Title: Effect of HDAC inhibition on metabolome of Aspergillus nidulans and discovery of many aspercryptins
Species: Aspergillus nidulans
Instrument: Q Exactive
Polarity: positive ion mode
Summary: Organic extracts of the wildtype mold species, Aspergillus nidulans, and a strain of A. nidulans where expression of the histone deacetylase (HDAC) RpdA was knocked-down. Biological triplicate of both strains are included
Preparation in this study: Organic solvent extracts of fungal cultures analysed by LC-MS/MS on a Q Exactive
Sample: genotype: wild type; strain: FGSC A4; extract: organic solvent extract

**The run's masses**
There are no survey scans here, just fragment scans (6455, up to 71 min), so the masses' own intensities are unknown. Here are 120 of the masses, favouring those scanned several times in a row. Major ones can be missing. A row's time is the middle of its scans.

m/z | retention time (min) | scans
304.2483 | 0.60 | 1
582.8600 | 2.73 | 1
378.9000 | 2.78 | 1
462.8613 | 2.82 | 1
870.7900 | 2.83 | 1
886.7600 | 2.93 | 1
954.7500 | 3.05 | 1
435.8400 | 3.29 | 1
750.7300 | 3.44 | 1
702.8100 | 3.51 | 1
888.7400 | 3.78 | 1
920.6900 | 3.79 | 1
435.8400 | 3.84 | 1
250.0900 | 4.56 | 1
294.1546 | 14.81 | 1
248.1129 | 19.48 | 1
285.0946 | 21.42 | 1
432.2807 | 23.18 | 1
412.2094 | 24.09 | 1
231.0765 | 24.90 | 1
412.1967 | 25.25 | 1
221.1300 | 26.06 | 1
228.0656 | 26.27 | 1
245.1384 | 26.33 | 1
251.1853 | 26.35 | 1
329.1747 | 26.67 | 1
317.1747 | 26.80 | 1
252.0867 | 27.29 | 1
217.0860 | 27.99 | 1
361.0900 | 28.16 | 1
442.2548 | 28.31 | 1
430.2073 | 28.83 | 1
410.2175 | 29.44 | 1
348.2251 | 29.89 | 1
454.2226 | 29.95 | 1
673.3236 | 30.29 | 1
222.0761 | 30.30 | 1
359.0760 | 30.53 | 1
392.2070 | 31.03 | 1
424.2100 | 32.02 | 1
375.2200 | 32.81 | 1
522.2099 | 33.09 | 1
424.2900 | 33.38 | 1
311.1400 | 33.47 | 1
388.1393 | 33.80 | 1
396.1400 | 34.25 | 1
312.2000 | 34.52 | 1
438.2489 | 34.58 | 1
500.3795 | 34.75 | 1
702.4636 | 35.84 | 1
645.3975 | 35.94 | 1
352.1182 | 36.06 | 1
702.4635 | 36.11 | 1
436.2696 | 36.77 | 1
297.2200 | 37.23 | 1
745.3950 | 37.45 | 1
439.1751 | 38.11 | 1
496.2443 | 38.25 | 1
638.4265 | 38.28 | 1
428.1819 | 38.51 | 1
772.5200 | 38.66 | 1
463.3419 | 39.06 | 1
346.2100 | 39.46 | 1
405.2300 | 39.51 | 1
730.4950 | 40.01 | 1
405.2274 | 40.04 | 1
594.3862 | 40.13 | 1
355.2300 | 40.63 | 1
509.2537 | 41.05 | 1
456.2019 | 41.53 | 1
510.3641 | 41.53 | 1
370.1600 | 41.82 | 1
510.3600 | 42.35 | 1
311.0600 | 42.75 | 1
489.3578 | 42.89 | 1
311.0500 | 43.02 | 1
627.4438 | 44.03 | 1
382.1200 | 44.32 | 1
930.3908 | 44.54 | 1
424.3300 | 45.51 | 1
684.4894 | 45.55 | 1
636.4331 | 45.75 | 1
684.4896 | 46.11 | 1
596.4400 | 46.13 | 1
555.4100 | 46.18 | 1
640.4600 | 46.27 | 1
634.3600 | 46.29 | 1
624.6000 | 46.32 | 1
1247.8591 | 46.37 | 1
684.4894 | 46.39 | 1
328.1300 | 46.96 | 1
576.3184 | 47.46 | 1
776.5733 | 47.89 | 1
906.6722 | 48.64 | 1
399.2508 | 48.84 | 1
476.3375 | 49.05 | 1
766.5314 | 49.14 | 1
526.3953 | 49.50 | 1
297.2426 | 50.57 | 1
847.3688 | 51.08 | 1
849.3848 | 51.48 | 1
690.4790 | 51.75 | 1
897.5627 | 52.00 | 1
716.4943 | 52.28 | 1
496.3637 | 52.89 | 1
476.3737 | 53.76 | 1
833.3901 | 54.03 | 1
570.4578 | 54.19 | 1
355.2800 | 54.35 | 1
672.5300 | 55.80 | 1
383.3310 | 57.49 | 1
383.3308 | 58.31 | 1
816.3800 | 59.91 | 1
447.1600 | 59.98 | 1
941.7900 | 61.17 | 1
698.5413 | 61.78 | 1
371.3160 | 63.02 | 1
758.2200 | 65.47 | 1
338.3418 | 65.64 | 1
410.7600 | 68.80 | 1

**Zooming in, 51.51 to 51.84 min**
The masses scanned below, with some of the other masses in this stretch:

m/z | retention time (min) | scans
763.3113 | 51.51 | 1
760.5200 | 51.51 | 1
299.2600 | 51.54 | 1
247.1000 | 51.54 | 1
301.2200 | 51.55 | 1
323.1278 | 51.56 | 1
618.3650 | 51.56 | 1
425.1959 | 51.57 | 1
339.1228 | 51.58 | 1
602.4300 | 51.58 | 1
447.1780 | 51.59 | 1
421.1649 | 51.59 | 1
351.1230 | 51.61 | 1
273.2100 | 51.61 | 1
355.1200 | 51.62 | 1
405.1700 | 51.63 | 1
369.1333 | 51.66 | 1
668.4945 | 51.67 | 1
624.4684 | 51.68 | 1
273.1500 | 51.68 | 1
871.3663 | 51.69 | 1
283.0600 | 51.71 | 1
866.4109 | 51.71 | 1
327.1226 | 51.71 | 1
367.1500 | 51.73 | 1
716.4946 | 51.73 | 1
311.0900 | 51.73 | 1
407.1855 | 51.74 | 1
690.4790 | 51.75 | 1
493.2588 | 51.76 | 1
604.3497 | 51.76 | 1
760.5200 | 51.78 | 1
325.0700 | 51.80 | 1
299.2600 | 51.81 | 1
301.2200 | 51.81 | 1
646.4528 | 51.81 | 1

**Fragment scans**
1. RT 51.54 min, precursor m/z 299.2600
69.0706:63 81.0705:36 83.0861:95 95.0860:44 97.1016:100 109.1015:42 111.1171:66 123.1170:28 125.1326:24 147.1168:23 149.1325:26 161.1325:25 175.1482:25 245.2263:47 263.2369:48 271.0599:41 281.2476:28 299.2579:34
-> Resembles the [M+H]+ spectrum of FA 18:2 (m/z 281.2475); the precursor differs by +H2O. That gives C18H35O3+. Most simply water added: a hydrated form, or a less dehydrated ion of the same compound, position undetermined. The scaffold is a hypothesis.
Assigned peaks:
m/z 299.2579 C18H35O3+ precursor
m/z 281.2476 C18H33O2+
m/z 263.2369 C18H31O+
m/z 245.2263 C18H29+
m/z 161.1325 C12H17+
m/z 149.1325 C11H17+
m/z 147.1168 C11H15+
m/z 125.1326 C9H17+
m/z 123.1170 C9H15+
m/z 111.1171 C8H15+
m/z 109.1015 C8H13+
m/z 97.1016 C7H13+
m/z 95.0860 C7H11+
m/z 83.0861 C6H11+
m/z 81.0705 C6H9+
m/z 69.0706 C5H9+

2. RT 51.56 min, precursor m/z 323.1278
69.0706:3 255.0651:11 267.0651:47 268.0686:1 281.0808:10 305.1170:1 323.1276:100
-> Tentative composition C20H19O4+. Confidence 0.79.
Assigned peaks:
m/z 323.1276 C20H19O4+ precursor
m/z 281.0808 C17H13O4+
m/z 267.0651 C16H11O4+
m/z 255.0651 C15H11O4+
m/z 69.0706 C5H9+

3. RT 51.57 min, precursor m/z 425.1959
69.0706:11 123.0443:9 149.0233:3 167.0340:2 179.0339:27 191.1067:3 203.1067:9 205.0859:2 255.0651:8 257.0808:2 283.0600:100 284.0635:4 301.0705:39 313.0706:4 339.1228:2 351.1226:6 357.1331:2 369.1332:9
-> The ion is C25H29O6+. Confidence 1.00.
Assigned peaks:
m/z 369.1332 C21H21O6+
m/z 351.1226 C21H19O5+
m/z 313.0706 C17H13O6+
m/z 301.0705 C16H13O6+
m/z 283.0600 C16H11O5+
m/z 255.0651 C15H11O4+
m/z 203.1067 C13H15O2+
m/z 179.0339 C9H7O4+
m/z 123.0443 C7H7O2+
m/z 69.0706 C5H9+

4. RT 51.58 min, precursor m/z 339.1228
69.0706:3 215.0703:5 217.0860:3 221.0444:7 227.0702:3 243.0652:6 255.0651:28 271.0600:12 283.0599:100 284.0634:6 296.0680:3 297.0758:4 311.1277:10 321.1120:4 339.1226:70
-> The ion is C20H19O5+. Confidence 1.00.
Assigned peaks:
m/z 339.1226 C20H19O5+ precursor
m/z 321.1120 C20H17O4+
m/z 311.1277 C19H19O4+
m/z 283.0599 C16H11O5+
m/z 271.0600 C15H11O5+
m/z 255.0651 C15H11O4+
m/z 243.0652 C14H11O4+
m/z 221.0444 C11H9O5+
m/z 215.0703 C13H11O3+

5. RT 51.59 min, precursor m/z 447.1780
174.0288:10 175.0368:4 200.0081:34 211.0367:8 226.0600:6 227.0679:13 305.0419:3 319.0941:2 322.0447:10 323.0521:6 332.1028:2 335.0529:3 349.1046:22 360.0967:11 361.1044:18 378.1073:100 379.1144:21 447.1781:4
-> Tentatively arugosin A (hydroxy-aldehyde form), CC(C)=CCOc1c(C)cc(O)c(C(=O)c2c(O)ccc(CC=C(C)C)c2O)c1C=O or a related isomer (C25H28O6, [M+Na]+). Confidence 0.51.
Assigned peaks:
m/z 447.1781 C25H28NaO6+ precursor
m/z 379.1144 C20H20NaO6+
m/z 378.1073 C20H19NaO6+•
m/z 361.1044 C20H18NaO5+
m/z 360.0967 C20H17NaO5+•
m/z 349.1046 C19H18NaO5+
m/z 323.0521 C16H12NaO6+
m/z 322.0447 C16H11NaO6+•
m/z 227.0679 C12H12NaO3+
m/z 211.0367 C11H8NaO3+
m/z 200.0081 C9H5NaO4+•
m/z 175.0368 C8H8NaO3+
Structure candidates for C25H28O6 [M+Na]+, most likely first:
0.41 arugosin A (hydroxy-aldehyde form), CC(C)=CCOc1c(C)cc(O)c(C(=O)c2c(O)ccc(CC=C(C)C)c2O)c1C=O
0.03 arugosin A (lactol form), CC(C)=CCOc1c(C)cc(O)c2c1C(O)Oc1ccc(CC=C(C)C)c(O)c1C2=O
0.03 arugosin B, CC(C)=CCOc1c(C)cc(O)c2c1C(O)Oc1c(CC=C(C)C)ccc(O)c1C2=O
0.03 Varioxiranol I, CC(C)=CCOc1c(C)cc(O)c2c1C(O)c1c(O)ccc(CC=C(C)C)c1OC2=O
0.50 not listed

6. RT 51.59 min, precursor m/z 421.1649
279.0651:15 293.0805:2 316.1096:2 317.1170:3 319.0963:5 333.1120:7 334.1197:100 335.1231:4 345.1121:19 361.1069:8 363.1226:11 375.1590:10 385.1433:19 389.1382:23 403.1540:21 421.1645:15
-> The ion is C25H25O6+. Confidence 0.99.
Assigned peaks:
m/z 421.1645 C25H25O6+ precursor
m/z 403.1540 C25H23O5+
m/z 389.1382 C24H21O5+
m/z 385.1433 C25H21O4+
m/z 375.1590 C24H23O4+
m/z 363.1226 C22H19O5+
m/z 361.1069 C22H17O5+
m/z 345.1121 C22H17O4+
m/z 334.1197 C21H18O4+•
m/z 333.1120 C21H17O4+
m/z 319.0963 C20H15O4+
m/z 279.0651 C17H11O4+

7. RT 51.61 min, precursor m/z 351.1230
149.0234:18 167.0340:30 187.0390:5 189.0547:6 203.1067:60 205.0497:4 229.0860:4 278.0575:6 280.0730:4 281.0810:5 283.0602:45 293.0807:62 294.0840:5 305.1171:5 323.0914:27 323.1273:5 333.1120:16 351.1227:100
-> The ion is C21H19O5+. Confidence 0.99.
Assigned peaks:
m/z 351.1227 C21H19O5+ precursor
m/z 333.1120 C21H17O4+
m/z 323.1273 C20H19O4+
m/z 323.0914 C19H15O5+
m/z 305.1171 C20H17O3+
m/z 293.0807 C18H13O4+
m/z 283.0602 C16H11O5+
m/z 281.0810 C17H13O4+
m/z 229.0860 C14H13O3+
m/z 205.0497 C11H9O4+
m/z 203.1067 C13H15O2+
m/z 189.0547 C11H9O3+
m/z 187.0390 C11H7O3+
m/z 167.0340 C8H7O4+
m/z 149.0234 C8H5O3+

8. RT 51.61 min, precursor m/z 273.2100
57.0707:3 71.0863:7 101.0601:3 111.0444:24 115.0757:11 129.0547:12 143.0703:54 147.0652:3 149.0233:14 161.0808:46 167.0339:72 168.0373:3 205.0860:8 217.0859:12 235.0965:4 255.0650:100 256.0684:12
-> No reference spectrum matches. No formula scored well. Small ions: 71.0863 C5H11+.

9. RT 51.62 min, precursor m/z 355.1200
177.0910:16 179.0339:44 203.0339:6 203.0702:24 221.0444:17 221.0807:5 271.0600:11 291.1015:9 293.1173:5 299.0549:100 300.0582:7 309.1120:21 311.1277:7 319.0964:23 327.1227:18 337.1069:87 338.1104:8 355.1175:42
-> Reads as metal adduct ion. Confidence 0.54.

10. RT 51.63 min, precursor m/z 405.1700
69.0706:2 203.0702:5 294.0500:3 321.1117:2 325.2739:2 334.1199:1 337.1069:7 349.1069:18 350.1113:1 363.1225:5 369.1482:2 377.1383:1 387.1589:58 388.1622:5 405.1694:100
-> The ion is C25H25O5+. Confidence 1.00.
Assigned peaks:
m/z 405.1694 C25H25O5+ precursor
m/z 387.1589 C25H23O4+
m/z 363.1225 C22H19O5+
m/z 349.1069 C21H17O5+
m/z 337.1069 C20H17O5+
m/z 203.0702 C12H11O3+

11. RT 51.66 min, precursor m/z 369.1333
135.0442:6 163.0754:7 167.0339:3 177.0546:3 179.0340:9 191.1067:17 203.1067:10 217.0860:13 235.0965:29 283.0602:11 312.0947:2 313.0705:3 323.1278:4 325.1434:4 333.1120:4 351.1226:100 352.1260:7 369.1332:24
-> The ion is C21H21O6+. Confidence 1.00.
Assigned peaks:
m/z 369.1332 C21H21O6+ precursor
m/z 351.1226 C21H19O5+
m/z 333.1120 C21H17O4+
m/z 325.1434 C20H21O4+
m/z 323.1278 C20H19O4+
m/z 283.0602 C16H11O5+
m/z 235.0965 C13H15O4+
m/z 217.0860 C13H13O3+
m/z 203.1067 C13H15O2+
m/z 191.1067 C12H15O2+
m/z 179.0340 C9H7O4+
m/z 163.0754 C10H11O2+
m/z 135.0442 C8H7O2+

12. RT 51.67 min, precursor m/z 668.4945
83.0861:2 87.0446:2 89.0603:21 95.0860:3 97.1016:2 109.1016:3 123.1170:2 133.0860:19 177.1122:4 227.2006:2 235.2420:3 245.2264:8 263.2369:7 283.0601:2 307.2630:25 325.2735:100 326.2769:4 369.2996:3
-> Ion C34H70NO11+, likely [M+NH4]+ of C34H66O11; structure open. Confidence 0.91.
Assigned peaks:
m/z 325.2735 C20H37O3+
m/z 307.2630 C20H35O2+
m/z 263.2369 C18H31O+
m/z 245.2264 C18H29+
m/z 177.1122 C8H17O4+
m/z 133.0860 C6H13O3+
m/z 89.0603 C4H9O2+

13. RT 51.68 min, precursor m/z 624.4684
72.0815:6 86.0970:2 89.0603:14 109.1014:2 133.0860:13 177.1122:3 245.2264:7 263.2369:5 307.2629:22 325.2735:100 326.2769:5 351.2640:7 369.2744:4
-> Ion C32H66NO10+, likely [M+NH4]+ of C32H62O10; structure open. Confidence 0.92.
Assigned peaks:
m/z 325.2735 C20H37O3+
m/z 307.2629 C20H35O2+
m/z 263.2369 C18H31O+
m/z 245.2264 C18H29+
m/z 133.0860 C6H13O3+
m/z 89.0603 C4H9O2+

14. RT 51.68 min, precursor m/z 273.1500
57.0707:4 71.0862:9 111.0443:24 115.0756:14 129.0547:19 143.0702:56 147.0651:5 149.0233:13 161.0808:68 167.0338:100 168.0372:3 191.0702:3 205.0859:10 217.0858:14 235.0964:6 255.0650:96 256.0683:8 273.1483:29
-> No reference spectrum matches. No formula scored well. Small ions: 115.0756 C6H11O2+, 111.0443 C6H7O2+, 71.0862 C5H11+.

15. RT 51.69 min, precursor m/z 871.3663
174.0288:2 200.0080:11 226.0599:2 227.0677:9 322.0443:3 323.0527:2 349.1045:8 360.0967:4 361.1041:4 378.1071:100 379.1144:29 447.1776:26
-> The ion is C50H56NaO12+. Confidence 0.98.
Assigned peaks:
m/z 378.1071 C20H19NaO6+•
m/z 361.1041 C20H18NaO5+
m/z 349.1045 C19H18NaO5+
m/z 227.0677 C12H12NaO3+
m/z 200.0080 C9H5NaO4+•
Structure candidates for C25H28O6 [2M+Na]+, most likely first:
0.18 arugosin A (hydroxy-aldehyde form), CC(C)=CCOc1c(C)cc(O)c(C(=O)c2c(O)ccc(CC=C(C)C)c2O)c1C=O
0.07 arugosin A (lactol form), CC(C)=CCOc1c(C)cc(O)c2c1C(O)Oc1ccc(CC=C(C)C)c(O)c1C2=O
0.05 arugosin B, CC(C)=CCOc1c(C)cc(O)c2c1C(O)Oc1c(CC=C(C)C)ccc(O)c1C2=O
0.70 not listed

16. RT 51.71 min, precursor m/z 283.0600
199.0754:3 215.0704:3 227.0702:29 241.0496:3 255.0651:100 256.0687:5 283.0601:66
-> The ion is C16H11O5+. Confidence 1.00.
Assigned peaks:
m/z 283.0601 C16H11O5+ precursor
m/z 255.0651 C15H11O4+
m/z 227.0702 C14H11O3+

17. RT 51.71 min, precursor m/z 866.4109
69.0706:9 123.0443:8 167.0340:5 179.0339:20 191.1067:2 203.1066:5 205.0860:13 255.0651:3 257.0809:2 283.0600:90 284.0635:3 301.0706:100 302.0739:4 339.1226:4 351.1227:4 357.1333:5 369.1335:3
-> Tentative composition C50H60NO12+. Confidence 0.51.
Assigned peaks:
m/z 357.1333 C20H21O6+
m/z 351.1227 C21H19O5+
m/z 339.1226 C20H19O5+
m/z 301.0706 C16H13O6+
m/z 283.0600 C16H11O5+
m/z 205.0860 C12H13O3+
m/z 203.1066 C13H15O2+
m/z 179.0339 C9H7O4+
m/z 167.0340 C8H7O4+
m/z 123.0443 C7H7O2+
m/z 69.0706 C5H9+

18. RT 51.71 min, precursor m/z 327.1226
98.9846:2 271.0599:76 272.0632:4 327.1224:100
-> Ion C19H19O5+, likely [M+H]+ of C19H18O5; structure open. Confidence 0.91. Likely class: Benzopyrans.
Assigned peaks:
m/z 327.1224 C19H19O5+ precursor
m/z 271.0599 C15H11O5+

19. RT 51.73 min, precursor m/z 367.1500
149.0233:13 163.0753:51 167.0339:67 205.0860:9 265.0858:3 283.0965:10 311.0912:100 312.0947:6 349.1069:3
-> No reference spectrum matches. Formula candidates: C15H28O8P+ 0.14; C20H24NaO5+ 0.10.

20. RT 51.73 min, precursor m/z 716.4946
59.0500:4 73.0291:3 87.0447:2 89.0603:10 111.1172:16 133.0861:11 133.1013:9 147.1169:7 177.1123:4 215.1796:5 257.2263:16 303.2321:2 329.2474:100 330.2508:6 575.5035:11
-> Tentative composition C38H70NO11+. Confidence 0.69.
Assigned peaks:
m/z 575.5035 C37H67O4+
m/z 329.2474 C22H33O2+
m/z 257.2263 C19H29+
m/z 215.1796 C16H23+
m/z 147.1169 C11H15+
m/z 133.1013 C10H13+
m/z 111.1172 C8H15+

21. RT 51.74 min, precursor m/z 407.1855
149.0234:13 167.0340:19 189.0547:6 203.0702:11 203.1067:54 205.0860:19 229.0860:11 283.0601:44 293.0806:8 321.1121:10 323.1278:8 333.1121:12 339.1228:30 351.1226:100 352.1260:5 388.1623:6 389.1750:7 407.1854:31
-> The ion is C25H27O5+. Confidence 1.00.
Assigned peaks:
m/z 407.1854 C25H27O5+ precursor
m/z 389.1750 C25H25O4+
m/z 351.1226 C21H19O5+
m/z 339.1228 C20H19O5+
m/z 333.1121 C21H17O4+
m/z 323.1278 C20H19O4+
m/z 321.1121 C20H17O4+
m/z 293.0806 C18H13O4+
m/z 283.0601 C16H11O5+
m/z 229.0860 C14H13O3+
m/z 205.0860 C12H13O3+
m/z 203.1067 C13H15O2+
m/z 203.0702 C12H11O3+
m/z 189.0547 C11H9O3+
m/z 167.0340 C8H7O4+
m/z 149.0234 C8H5O3+

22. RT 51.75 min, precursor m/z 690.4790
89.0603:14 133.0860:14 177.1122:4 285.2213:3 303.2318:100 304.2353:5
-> Tentative composition C34H69NNaO11+. This ion alone may not settle the call. Confidence 0.79.
Assigned peaks:
m/z 133.0860 C6H13O3+
m/z 89.0603 C4H9O2+

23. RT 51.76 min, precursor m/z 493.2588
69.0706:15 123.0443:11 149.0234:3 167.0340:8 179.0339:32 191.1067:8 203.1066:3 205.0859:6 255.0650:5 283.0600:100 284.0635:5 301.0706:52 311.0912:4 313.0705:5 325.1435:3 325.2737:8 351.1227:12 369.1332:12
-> Tentatively Arugosin G, CC(C)=CCOc1c(C)cc(O)c2c1C(O)Oc1c(CC=C(C)C)cc(CC=C(C)C)c(O)c1C2=O or a related isomer (C30H36O6, [M+H]+). Confidence 0.50.
Assigned peaks:
m/z 369.1332 C21H21O6+
m/z 351.1227 C21H19O5+
m/z 313.0705 C17H13O6+
m/z 311.0912 C18H15O5+
m/z 301.0706 C16H13O6+
m/z 283.0600 C16H11O5+
m/z 255.0650 C15H11O4+
m/z 205.0859 C12H13O3+
m/z 191.1067 C12H15O2+
m/z 179.0339 C9H7O4+
m/z 167.0340 C8H7O4+
m/z 123.0443 C7H7O2+
m/z 69.0706 C5H9+
Structure candidates for C30H36O6 [M+H]+, most likely first:
0.10 Arugosin G, CC(C)=CCOc1c(C)cc(O)c2c1C(O)Oc1c(CC=C(C)C)cc(CC=C(C)C)c(O)c1C2=O
0.90 not listed

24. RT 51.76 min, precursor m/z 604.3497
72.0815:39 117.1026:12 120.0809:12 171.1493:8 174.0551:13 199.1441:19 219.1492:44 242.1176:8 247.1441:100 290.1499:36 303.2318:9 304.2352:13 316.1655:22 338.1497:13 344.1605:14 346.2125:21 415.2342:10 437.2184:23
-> Tentatively Nidulanin A, C=CC(C)(C)Nc1ccccc1C(=O)CC1NC(=O)C(C(C)C)NC(=O)C(C(C)C)NC(=O)C(Cc2ccccc2)NC1=O or a related isomer (C34H45N5O5, [M+H]+). Confidence 0.51. Likely class: Carboxylic acids and derivatives.
Assigned peaks:
m/z 437.2184 C24H29N4O4+
m/z 415.2342 C22H31N4O4+
m/z 346.2125 C19H28N3O3+
m/z 344.1605 C18H22N3O4+
m/z 338.1497 C19H20N3O3+
m/z 316.1655 C17H22N3O3+
m/z 304.2352 C13H30N5O3+
m/z 303.2318 C20H31O2+
m/z 290.1499 C15H20N3O3+
m/z 247.1441 C14H19N2O2+
m/z 242.1176 C15H16NO2+
m/z 219.1492 C13H19N2O+
m/z 199.1441 C10H19N2O2+
m/z 174.0551 C10H8NO2+
m/z 171.1493 C9H19N2O+
m/z 120.0809 C8H10N+
m/z 117.1026 C5H13N2O+
m/z 72.0815 C4H10N+
Structure candidates for C34H45N5O5 [M+H]+, most likely first:
0.39 Nidulanin A, C=CC(C)(C)Nc1ccccc1C(=O)CC1NC(=O)C(C(C)C)NC(=O)C(C(C)C)NC(=O)C(Cc2ccccc2)NC1=O
0.16 C=CC(C)(C)Nc1ccccc1C(=O)CC1NC(=O)C(Cc2ccccc2)NC(=O)C(C(C)C)NC(=O)C(C(C)C)NC1=O
0.45 not listed

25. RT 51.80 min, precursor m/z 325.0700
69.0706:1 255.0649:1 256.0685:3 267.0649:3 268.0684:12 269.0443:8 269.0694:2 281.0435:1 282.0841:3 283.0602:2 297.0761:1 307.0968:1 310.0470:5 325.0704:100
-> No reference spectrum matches. No formula scored well. Precursor loses C2H2O to 283.0602. Small ions: 69.0706 C5H9+.

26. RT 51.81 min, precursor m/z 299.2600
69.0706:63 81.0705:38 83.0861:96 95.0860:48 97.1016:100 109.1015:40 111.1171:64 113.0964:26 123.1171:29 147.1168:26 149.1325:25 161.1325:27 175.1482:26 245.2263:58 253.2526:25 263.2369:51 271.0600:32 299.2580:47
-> Level 3: related to FA 18:2, with +H2O (+18.0106 Da). That gives C18H35O3+. Suggests water added: a hydrated form, or a less dehydrated ion of the same compound. The formula is firmer than the structure.
Assigned peaks:
m/z 299.2580 C18H35O3+ precursor
m/z 263.2369 C18H31O+
m/z 245.2263 C18H29+
m/z 161.1325 C12H17+
m/z 149.1325 C11H17+
m/z 147.1168 C11H15+
m/z 123.1171 C9H15+
m/z 113.0964 C7H13O+
m/z 111.1171 C8H15+
m/z 109.1015 C8H13+
m/z 97.1016 C7H13+
m/z 95.0860 C7H11+
m/z 83.0861 C6H11+
m/z 81.0705 C6H9+
m/z 69.0706 C5H9+

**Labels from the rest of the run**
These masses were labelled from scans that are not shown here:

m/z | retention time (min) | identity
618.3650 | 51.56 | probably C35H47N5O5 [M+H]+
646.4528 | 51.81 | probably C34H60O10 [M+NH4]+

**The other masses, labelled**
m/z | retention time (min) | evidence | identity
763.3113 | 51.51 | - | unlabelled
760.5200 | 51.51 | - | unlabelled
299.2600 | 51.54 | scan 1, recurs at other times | C18H35O3+ (perhaps background, or a peak's tail)
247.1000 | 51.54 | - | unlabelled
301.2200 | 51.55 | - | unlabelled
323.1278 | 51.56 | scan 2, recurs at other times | tentatively C20H19O4+ (perhaps background, or a peak's tail)
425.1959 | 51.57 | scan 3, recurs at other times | C25H29O6+ (perhaps background, or a peak's tail)
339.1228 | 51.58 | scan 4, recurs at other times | C20H19O5+ (perhaps background, or a peak's tail)
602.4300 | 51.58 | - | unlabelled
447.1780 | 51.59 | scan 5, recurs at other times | tentatively arugosin A (hydroxy-aldehyde form) or an isomer, C25H28O6 [M+Na]+ (perhaps background, or a peak's tail)
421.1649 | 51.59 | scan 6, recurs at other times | C25H25O6+ (perhaps background, or a peak's tail)
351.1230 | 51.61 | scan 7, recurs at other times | C21H19O5+ (perhaps background, or a peak's tail)
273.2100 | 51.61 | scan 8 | unlabelled
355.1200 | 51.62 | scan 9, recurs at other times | probably a metal adduct ion (perhaps background, or a peak's tail)
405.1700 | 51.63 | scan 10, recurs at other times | C25H25O5+ (perhaps background, or a peak's tail)
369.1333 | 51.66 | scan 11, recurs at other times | C21H21O6+ (perhaps background, or a peak's tail)
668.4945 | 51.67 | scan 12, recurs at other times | probably C34H66O11 [M+NH4]+ (perhaps background, or a peak's tail)
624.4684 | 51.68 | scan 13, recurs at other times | probably C32H62O10 [M+NH4]+ (perhaps background, or a peak's tail)
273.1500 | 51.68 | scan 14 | unlabelled
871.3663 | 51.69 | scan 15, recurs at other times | C50H56NaO12+ (perhaps background, or a peak's tail)
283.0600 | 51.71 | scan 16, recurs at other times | C16H11O5+ (perhaps background, or a peak's tail)
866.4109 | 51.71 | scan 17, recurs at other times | tentatively C50H60NO12+ (perhaps background, or a peak's tail)
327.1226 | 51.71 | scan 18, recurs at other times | probably C19H18O5 [M+H]+ (perhaps background, or a peak's tail)
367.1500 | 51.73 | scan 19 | unlabelled
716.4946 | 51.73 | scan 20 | tentatively C38H70NO11+, in a PEG-type series, so probably a contaminant
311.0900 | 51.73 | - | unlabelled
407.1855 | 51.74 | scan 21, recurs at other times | C25H27O5+ (perhaps background, or a peak's tail)
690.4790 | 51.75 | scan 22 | tentatively C34H69NNaO11+
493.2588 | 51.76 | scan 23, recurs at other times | tentatively Arugosin G or an isomer, C30H36O6 [M+H]+ (perhaps background, or a peak's tail)
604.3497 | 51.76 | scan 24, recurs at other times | tentatively Nidulanin A or an isomer, C34H45N5O5 [M+H]+ (perhaps background, or a peak's tail)
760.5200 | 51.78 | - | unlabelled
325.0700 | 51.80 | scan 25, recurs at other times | unlabelled (perhaps background, or a peak's tail)
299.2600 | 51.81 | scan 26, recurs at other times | C18H35O3+ (perhaps background, or a peak's tail)
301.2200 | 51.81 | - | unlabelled